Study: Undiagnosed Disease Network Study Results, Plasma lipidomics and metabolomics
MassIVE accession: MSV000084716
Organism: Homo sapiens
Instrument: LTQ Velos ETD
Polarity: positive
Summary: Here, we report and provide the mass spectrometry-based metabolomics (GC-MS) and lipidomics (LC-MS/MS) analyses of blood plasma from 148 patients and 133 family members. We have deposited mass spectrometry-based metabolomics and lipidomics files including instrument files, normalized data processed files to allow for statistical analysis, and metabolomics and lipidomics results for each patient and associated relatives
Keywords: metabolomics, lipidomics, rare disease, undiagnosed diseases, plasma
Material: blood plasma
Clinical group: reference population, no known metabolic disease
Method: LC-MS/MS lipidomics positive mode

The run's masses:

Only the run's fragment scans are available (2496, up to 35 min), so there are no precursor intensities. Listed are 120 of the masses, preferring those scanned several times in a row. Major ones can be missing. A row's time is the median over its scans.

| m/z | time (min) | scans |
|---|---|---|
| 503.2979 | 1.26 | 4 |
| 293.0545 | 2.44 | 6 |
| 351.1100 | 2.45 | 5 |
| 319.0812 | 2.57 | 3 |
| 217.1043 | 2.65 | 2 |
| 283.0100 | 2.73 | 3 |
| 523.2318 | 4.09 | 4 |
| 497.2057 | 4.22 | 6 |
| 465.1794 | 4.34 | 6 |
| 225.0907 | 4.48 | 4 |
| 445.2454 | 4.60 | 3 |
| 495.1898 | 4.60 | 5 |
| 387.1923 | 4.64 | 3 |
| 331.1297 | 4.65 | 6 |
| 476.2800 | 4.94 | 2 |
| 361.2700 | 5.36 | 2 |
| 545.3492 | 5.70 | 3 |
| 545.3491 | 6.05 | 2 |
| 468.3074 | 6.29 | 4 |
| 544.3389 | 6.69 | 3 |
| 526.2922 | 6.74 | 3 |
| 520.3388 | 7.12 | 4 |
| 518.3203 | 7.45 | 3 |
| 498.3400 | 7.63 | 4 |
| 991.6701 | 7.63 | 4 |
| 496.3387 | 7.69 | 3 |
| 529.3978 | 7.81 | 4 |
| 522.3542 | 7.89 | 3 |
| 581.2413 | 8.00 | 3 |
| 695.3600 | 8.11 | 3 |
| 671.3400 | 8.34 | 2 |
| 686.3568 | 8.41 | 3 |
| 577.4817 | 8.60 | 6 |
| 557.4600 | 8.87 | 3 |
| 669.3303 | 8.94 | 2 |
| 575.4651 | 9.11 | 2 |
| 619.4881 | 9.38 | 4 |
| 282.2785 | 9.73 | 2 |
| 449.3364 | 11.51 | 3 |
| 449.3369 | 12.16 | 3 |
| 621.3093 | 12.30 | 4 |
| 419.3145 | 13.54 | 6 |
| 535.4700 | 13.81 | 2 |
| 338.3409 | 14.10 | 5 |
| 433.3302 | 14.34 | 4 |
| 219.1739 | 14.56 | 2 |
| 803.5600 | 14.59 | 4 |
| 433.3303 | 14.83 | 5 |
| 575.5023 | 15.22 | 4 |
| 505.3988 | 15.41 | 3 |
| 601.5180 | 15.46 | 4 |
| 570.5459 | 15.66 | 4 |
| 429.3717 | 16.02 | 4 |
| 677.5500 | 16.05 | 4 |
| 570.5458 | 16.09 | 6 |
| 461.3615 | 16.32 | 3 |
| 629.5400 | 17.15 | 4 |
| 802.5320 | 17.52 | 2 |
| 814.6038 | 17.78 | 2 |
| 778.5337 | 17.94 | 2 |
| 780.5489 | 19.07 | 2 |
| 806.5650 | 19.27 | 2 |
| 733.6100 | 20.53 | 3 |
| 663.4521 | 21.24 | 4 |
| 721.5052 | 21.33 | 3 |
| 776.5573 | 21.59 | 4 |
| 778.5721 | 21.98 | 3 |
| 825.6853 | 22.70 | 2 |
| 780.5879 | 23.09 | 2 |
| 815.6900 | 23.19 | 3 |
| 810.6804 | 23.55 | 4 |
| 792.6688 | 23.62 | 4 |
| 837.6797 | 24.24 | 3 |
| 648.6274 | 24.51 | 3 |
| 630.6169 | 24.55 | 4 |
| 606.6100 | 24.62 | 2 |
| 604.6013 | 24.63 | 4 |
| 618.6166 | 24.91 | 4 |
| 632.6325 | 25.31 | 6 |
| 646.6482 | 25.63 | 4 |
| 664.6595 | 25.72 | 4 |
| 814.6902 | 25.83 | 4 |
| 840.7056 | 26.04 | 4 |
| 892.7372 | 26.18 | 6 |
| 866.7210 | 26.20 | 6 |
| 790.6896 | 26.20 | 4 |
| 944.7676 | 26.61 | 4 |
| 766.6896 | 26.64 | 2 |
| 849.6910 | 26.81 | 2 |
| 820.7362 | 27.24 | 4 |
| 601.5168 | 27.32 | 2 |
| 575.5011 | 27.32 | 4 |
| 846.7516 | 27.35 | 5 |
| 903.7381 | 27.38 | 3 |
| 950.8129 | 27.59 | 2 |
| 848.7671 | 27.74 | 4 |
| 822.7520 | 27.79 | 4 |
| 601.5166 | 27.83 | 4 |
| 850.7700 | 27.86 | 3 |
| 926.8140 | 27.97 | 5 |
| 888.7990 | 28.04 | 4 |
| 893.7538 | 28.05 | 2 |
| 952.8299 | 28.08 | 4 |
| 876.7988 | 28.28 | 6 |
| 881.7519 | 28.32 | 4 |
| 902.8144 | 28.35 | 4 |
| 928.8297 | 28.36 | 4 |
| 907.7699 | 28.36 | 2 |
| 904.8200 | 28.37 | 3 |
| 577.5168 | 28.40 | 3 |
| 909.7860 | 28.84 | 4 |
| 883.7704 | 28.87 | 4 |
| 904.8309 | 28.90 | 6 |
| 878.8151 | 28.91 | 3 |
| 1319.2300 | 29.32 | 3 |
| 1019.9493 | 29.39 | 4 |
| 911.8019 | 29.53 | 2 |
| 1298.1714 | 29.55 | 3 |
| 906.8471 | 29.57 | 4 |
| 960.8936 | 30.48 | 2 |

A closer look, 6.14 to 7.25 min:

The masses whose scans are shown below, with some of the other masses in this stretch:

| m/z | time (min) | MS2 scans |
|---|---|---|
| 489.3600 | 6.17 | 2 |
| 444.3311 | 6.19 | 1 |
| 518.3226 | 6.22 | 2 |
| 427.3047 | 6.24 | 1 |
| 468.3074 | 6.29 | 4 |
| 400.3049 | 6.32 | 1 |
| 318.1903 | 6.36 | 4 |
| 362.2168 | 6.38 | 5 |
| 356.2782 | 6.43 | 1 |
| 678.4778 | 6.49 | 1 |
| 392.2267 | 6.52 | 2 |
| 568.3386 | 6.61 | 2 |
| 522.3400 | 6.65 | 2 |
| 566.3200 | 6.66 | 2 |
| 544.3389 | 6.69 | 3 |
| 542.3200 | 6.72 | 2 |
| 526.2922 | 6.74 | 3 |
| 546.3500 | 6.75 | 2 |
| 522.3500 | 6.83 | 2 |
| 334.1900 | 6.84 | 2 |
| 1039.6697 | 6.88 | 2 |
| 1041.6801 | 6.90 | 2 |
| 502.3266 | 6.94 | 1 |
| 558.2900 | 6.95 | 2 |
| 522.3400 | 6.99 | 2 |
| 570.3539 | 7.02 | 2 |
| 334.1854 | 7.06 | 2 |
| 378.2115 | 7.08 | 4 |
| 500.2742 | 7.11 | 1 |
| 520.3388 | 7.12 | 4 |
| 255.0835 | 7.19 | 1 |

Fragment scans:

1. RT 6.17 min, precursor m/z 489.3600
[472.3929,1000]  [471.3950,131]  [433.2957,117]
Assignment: Tentative composition C26H50NO7+. The selected precursor is its M+1 isotope peak.

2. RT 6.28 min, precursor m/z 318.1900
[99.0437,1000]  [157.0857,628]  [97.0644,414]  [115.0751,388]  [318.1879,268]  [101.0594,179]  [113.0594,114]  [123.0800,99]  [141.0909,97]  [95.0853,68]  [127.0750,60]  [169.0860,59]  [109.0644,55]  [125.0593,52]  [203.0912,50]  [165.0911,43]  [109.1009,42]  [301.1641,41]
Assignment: Composition C15H28NO6+; not identified further.
Assigned peaks: 95.0853 = C7H11+; 97.0644 = C6H9O+; 99.0437 = C5H7O2+; 101.0594 = C5H9O2+; 109.0644 = C7H9O+; 109.1009 = C8H13+; 113.0594 = C6H9O2+; 115.0751 = C6H11O2+; 123.0800 = C8H11O+; 125.0593 = C7H9O2+; 127.0750 = C7H11O2+; 141.0909 = C8H13O2+; 157.0857 = C8H13O3+; 165.0911 = C10H13O2+; 169.0860 = C9H13O3+; 203.0912 = C9H15O5+; 301.1641 = C15H25O6+ loss of NH3; 318.1879 = precursor

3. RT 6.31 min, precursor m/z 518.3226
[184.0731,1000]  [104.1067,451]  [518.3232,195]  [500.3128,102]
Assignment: Lipid: LPC 18:3 (C26H48NO7P, [M+H]+). The chain is known only by its carbons and double bonds.
Assigned peaks: 104.1067 = C5H14NO+; 184.0731 = C5H15NO4P+; 500.3128 = C26H47NO6P+ loss of H2O; 518.3232 = precursor

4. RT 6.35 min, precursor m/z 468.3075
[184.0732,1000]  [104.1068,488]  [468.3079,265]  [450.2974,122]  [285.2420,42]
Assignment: Level 3: LPC 14:0 | C22H46NO7P | [M+H]+. Branching and the place of the chain on the backbone are not determined.
Assigned peaks: 104.1068 = C5H14NO+; 184.0732 = C5H15NO4P+; 285.2420 = C17H33O3+; 450.2974 = C22H45NO6P+ loss of H2O; 468.3079 = precursor

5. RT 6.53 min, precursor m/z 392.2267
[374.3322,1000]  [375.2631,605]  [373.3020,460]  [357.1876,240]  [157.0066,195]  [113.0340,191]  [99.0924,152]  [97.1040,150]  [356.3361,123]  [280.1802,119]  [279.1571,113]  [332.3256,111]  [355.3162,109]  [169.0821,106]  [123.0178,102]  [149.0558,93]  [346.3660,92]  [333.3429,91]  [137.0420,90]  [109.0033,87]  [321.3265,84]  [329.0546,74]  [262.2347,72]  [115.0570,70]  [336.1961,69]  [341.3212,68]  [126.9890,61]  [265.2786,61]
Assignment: Tentative composition C18H34NO8+. This scan alone may not settle the call.

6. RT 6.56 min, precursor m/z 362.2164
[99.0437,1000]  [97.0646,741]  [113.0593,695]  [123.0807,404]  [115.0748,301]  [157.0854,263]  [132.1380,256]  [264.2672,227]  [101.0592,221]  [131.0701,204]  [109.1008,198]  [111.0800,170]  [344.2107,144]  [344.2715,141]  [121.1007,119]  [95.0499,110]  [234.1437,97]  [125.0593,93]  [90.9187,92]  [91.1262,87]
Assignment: Composition C17H32NO7+; not identified further.
Assigned peaks: 95.0499 = C6H7O+; 97.0646 = C6H9O+; 99.0437 = C5H7O2+; 101.0592 = C5H9O2+; 109.1008 = C8H13+; 111.0800 = C7H11O+; 113.0593 = C6H9O2+; 115.0748 = C6H11O2+; 121.1007 = C9H13+; 123.0807 = C8H11O+; 125.0593 = C7H9O2+; 131.0701 = C6H11O3+; 157.0854 = C8H13O3+

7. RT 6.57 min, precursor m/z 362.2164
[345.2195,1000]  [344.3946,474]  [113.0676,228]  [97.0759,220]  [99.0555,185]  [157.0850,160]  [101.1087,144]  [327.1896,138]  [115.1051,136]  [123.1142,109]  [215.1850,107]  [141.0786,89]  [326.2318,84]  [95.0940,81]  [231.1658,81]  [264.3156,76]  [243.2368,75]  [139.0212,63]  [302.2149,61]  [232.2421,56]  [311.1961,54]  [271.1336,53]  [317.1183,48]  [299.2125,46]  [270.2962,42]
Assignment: Composition C17H32NO7+; not identified further. This scan alone may not settle the call.

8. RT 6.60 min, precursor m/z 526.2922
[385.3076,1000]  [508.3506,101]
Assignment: Composition C27H45NO7P+; not identified further. This scan alone may not settle the call.

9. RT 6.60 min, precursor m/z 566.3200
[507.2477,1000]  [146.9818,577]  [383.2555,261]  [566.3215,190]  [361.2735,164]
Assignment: Probably LPC 20:4, C28H50NO7P, as [M+Na]+.
Assigned peaks: 146.9818 = C2H5NaO4P+; 361.2735 = C23H37O3+; 507.2477 = C25H41NaO7P+ loss of C3H9N; 566.3215 = precursor

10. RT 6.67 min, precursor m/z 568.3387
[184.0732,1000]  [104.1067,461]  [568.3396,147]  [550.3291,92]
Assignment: Fragments are those of a lysophosphatidylcholine. Mass fits LPC 22:6, C30H50NO7P, as [M+H]+.
Assigned peaks: 104.1067 = C5H14NO+; 184.0732 = C5H15NO4P+; 550.3291 = C30H49NO6P+ loss of H2O; 568.3396 = precursor

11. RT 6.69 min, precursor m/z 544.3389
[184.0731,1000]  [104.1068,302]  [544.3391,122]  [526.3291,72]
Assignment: Comes out with scan 9, and the two masses fit one molecule, C28H50NO7P, as [M+Na]+ there and [M+H]+ here. LPC 20:4, C28H50NO7P, [M+H]+; lysophosphatidylcholine by its class-specific fragments. The chain is known only by its carbons and double bonds.
Assigned peaks: 104.1068 = C5H14NO+; 184.0731 = C5H15NO4P+; 526.3291 = C28H49NO6P+ loss of H2O; 544.3391 = precursor

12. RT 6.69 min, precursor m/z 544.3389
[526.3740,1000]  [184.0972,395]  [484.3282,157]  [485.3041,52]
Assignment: Appears at about the same time as scan 9, and together they fit one molecule, C28H50NO7P, as [M+Na]+ there and [M+H]+ here. So this ion is probably C28H51NO7P+.

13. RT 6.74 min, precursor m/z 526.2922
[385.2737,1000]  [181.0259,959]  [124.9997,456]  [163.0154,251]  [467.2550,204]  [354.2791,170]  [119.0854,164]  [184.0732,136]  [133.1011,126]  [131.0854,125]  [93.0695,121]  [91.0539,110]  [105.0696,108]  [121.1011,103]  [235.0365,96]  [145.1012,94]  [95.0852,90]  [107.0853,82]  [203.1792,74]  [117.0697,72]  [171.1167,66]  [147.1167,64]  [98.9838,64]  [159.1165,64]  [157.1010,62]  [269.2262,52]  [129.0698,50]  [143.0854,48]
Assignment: Composition C27H45NO7P+; not identified further. Likely class: Glycerophospholipids.
Assigned peaks: 91.0539 = C7H7+; 93.0695 = C7H9+; 95.0852 = C7H11+; 98.9838 = H4O4P+; 105.0696 = C8H9+; 107.0853 = C8H11+; 117.0697 = C9H9+; 119.0854 = C9H11+; 121.1011 = C9H13+; 124.9997 = C2H6O4P+; 129.0698 = C10H9+; 131.0854 = C10H11+; 133.1011 = C10H13+; 143.0854 = C11H11+; 145.1012 = C11H13+; 147.1167 = C11H15+; 157.1010 = C12H13+; 159.1165 = C12H15+; 163.0154 = C5H8O4P+; 171.1167 = C13H15+; 181.0259 = C5H10O5P+; 184.0732 = C5H15NO4P+; 203.1792 = C15H23+; 235.0365 = C8H12O6P+; 269.2262 = C20H29+; 354.2791 = C24H36NO+; 385.2737 = C25H37O3+; 467.2550 = C25H40O6P+ loss of C2H5NO

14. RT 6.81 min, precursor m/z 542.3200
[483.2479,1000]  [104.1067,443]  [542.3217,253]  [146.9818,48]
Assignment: C26H50NNaO7P+; most likely C26H50NO7P as [M+Na]+. No structure assigned. Likely class: Glycerophospholipids.
Assigned peaks: 104.1067 = C5H14NO+; 146.9818 = C2H5NaO4P+; 483.2479 = C23H41NaO7P+ loss of C3H9N; 542.3217 = precursor

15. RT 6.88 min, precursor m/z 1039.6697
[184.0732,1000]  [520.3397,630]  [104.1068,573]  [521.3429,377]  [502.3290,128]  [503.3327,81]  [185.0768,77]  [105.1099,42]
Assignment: Tentative composition C52H101N2O14P2+. Likely class: Glycerophospholipids.
Assigned peaks: 104.1068 = C5H14NO+; 184.0732 = C5H15NO4P+

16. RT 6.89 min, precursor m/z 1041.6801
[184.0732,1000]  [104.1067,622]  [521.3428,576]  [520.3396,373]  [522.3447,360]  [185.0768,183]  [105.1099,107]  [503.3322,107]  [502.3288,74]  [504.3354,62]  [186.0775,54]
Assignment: Tentative composition C52H101N2O14P2+. The selected precursor is its M+2 isotope peak.

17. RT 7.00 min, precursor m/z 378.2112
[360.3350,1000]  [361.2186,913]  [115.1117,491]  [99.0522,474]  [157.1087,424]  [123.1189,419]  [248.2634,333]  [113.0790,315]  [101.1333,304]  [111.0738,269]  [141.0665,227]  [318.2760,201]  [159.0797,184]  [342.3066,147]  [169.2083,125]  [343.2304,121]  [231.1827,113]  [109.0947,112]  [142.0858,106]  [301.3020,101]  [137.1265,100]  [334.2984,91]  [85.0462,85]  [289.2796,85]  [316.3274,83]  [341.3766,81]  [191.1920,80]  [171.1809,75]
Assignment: Tentative composition C17H32NO8+. This scan alone may not settle the call.

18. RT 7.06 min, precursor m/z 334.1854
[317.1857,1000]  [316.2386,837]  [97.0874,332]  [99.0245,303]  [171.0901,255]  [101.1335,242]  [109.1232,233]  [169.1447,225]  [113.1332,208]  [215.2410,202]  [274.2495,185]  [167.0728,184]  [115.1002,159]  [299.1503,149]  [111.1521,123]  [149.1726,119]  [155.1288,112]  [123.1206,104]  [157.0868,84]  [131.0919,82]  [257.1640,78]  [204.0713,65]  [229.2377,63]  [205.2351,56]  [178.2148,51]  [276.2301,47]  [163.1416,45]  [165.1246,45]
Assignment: Composition C15H28NO7+; not identified further. This scan alone may not settle the call.

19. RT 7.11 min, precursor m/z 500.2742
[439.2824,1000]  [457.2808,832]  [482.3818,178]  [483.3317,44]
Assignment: Composition C23H44NNaO7P+; not identified further. This scan alone may not settle the call.

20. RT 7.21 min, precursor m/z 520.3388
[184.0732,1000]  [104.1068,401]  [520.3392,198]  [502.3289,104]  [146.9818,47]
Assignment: C26H51NO7P+; most likely C26H50NO7P as [M+H]+. No structure assigned. Likely class: Glycerophospholipids.
Assigned peaks: 104.1068 = C5H14NO+; 184.0732 = C5H15NO4P+; 502.3289 = C26H49NO6P+ loss of H2O; 520.3392 = precursor

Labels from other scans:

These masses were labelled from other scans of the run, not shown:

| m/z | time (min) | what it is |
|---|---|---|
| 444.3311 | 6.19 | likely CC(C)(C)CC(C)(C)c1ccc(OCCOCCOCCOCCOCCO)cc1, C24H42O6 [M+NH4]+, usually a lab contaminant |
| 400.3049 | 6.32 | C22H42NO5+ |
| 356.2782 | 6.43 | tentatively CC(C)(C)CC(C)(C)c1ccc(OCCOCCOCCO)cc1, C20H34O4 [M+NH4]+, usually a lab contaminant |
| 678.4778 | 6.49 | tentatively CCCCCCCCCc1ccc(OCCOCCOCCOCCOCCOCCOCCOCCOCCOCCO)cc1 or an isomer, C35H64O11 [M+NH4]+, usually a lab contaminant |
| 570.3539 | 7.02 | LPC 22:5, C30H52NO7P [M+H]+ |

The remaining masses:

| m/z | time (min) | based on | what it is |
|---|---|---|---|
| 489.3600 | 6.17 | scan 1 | perhaps an isotope peak of C26H50NO7+ |
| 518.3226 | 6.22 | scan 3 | LPC 18:3, C26H48NO7P [M+H]+ |
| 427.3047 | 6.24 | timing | probably [M+H]+ of the molecule that gives 444.3311 (likely CC(C)(C)CC(C)(C)c1ccc(OCCOCCOCCOCCOCCO)cc1), usually a lab contaminant |
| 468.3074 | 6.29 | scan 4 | LPC 14:0, C22H46NO7P [M+H]+ |
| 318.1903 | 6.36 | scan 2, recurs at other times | C15H28NO6+ (perhaps background, or a peak's tail) |
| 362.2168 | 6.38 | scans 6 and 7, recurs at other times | C17H32NO7+ (perhaps background, or a peak's tail) |
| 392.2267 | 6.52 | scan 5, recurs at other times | tentatively C18H34NO8+ (perhaps background, or a peak's tail) |
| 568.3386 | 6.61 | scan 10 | LPC 22:6, C30H50NO7P [M+H]+ |
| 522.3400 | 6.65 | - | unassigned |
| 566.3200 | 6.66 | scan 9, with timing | probably [M+Na]+ of the molecule that gives 544.3389 (LPC 20:4) |
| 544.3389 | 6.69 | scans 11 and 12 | LPC 20:4, C28H50NO7P [M+H]+ |
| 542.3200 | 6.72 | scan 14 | probably C26H50NO7P [M+Na]+ |
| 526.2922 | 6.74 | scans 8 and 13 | probably C27H45NO7P+ |
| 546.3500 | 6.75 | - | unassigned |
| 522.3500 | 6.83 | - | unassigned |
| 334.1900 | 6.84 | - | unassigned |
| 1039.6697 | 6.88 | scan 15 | tentatively C52H101N2O14P2+ |
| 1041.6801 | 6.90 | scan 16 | perhaps an isotope peak of C52H101N2O14P2+ |
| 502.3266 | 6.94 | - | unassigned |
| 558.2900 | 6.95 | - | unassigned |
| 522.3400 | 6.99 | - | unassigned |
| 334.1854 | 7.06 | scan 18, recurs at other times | probably C15H28NO7+ (perhaps background, or a peak's tail) |
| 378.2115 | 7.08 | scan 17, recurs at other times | tentatively C17H32NO8+ (perhaps background, or a peak's tail) |
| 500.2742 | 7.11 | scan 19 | probably C23H44NNaO7P+ |
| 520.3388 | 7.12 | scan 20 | probably C26H50NO7P [M+H]+ |
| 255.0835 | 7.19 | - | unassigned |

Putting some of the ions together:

- At 6.19 min, 2 masses probably come from one molecule, likely CC(C)(C)CC(C)(C)c1ccc(OCCOCCOCCOCCOCCO)cc1 (C24H42O6), usually a lab contaminant: 444.3311 [M+NH4]+ and 427.3047 [M+H]+.
- At 6.69 min, 2 masses probably come from one molecule, LPC 20:4 (C28H50NO7P): 544.3389 [M+H]+ and 566.3200 [M+Na]+.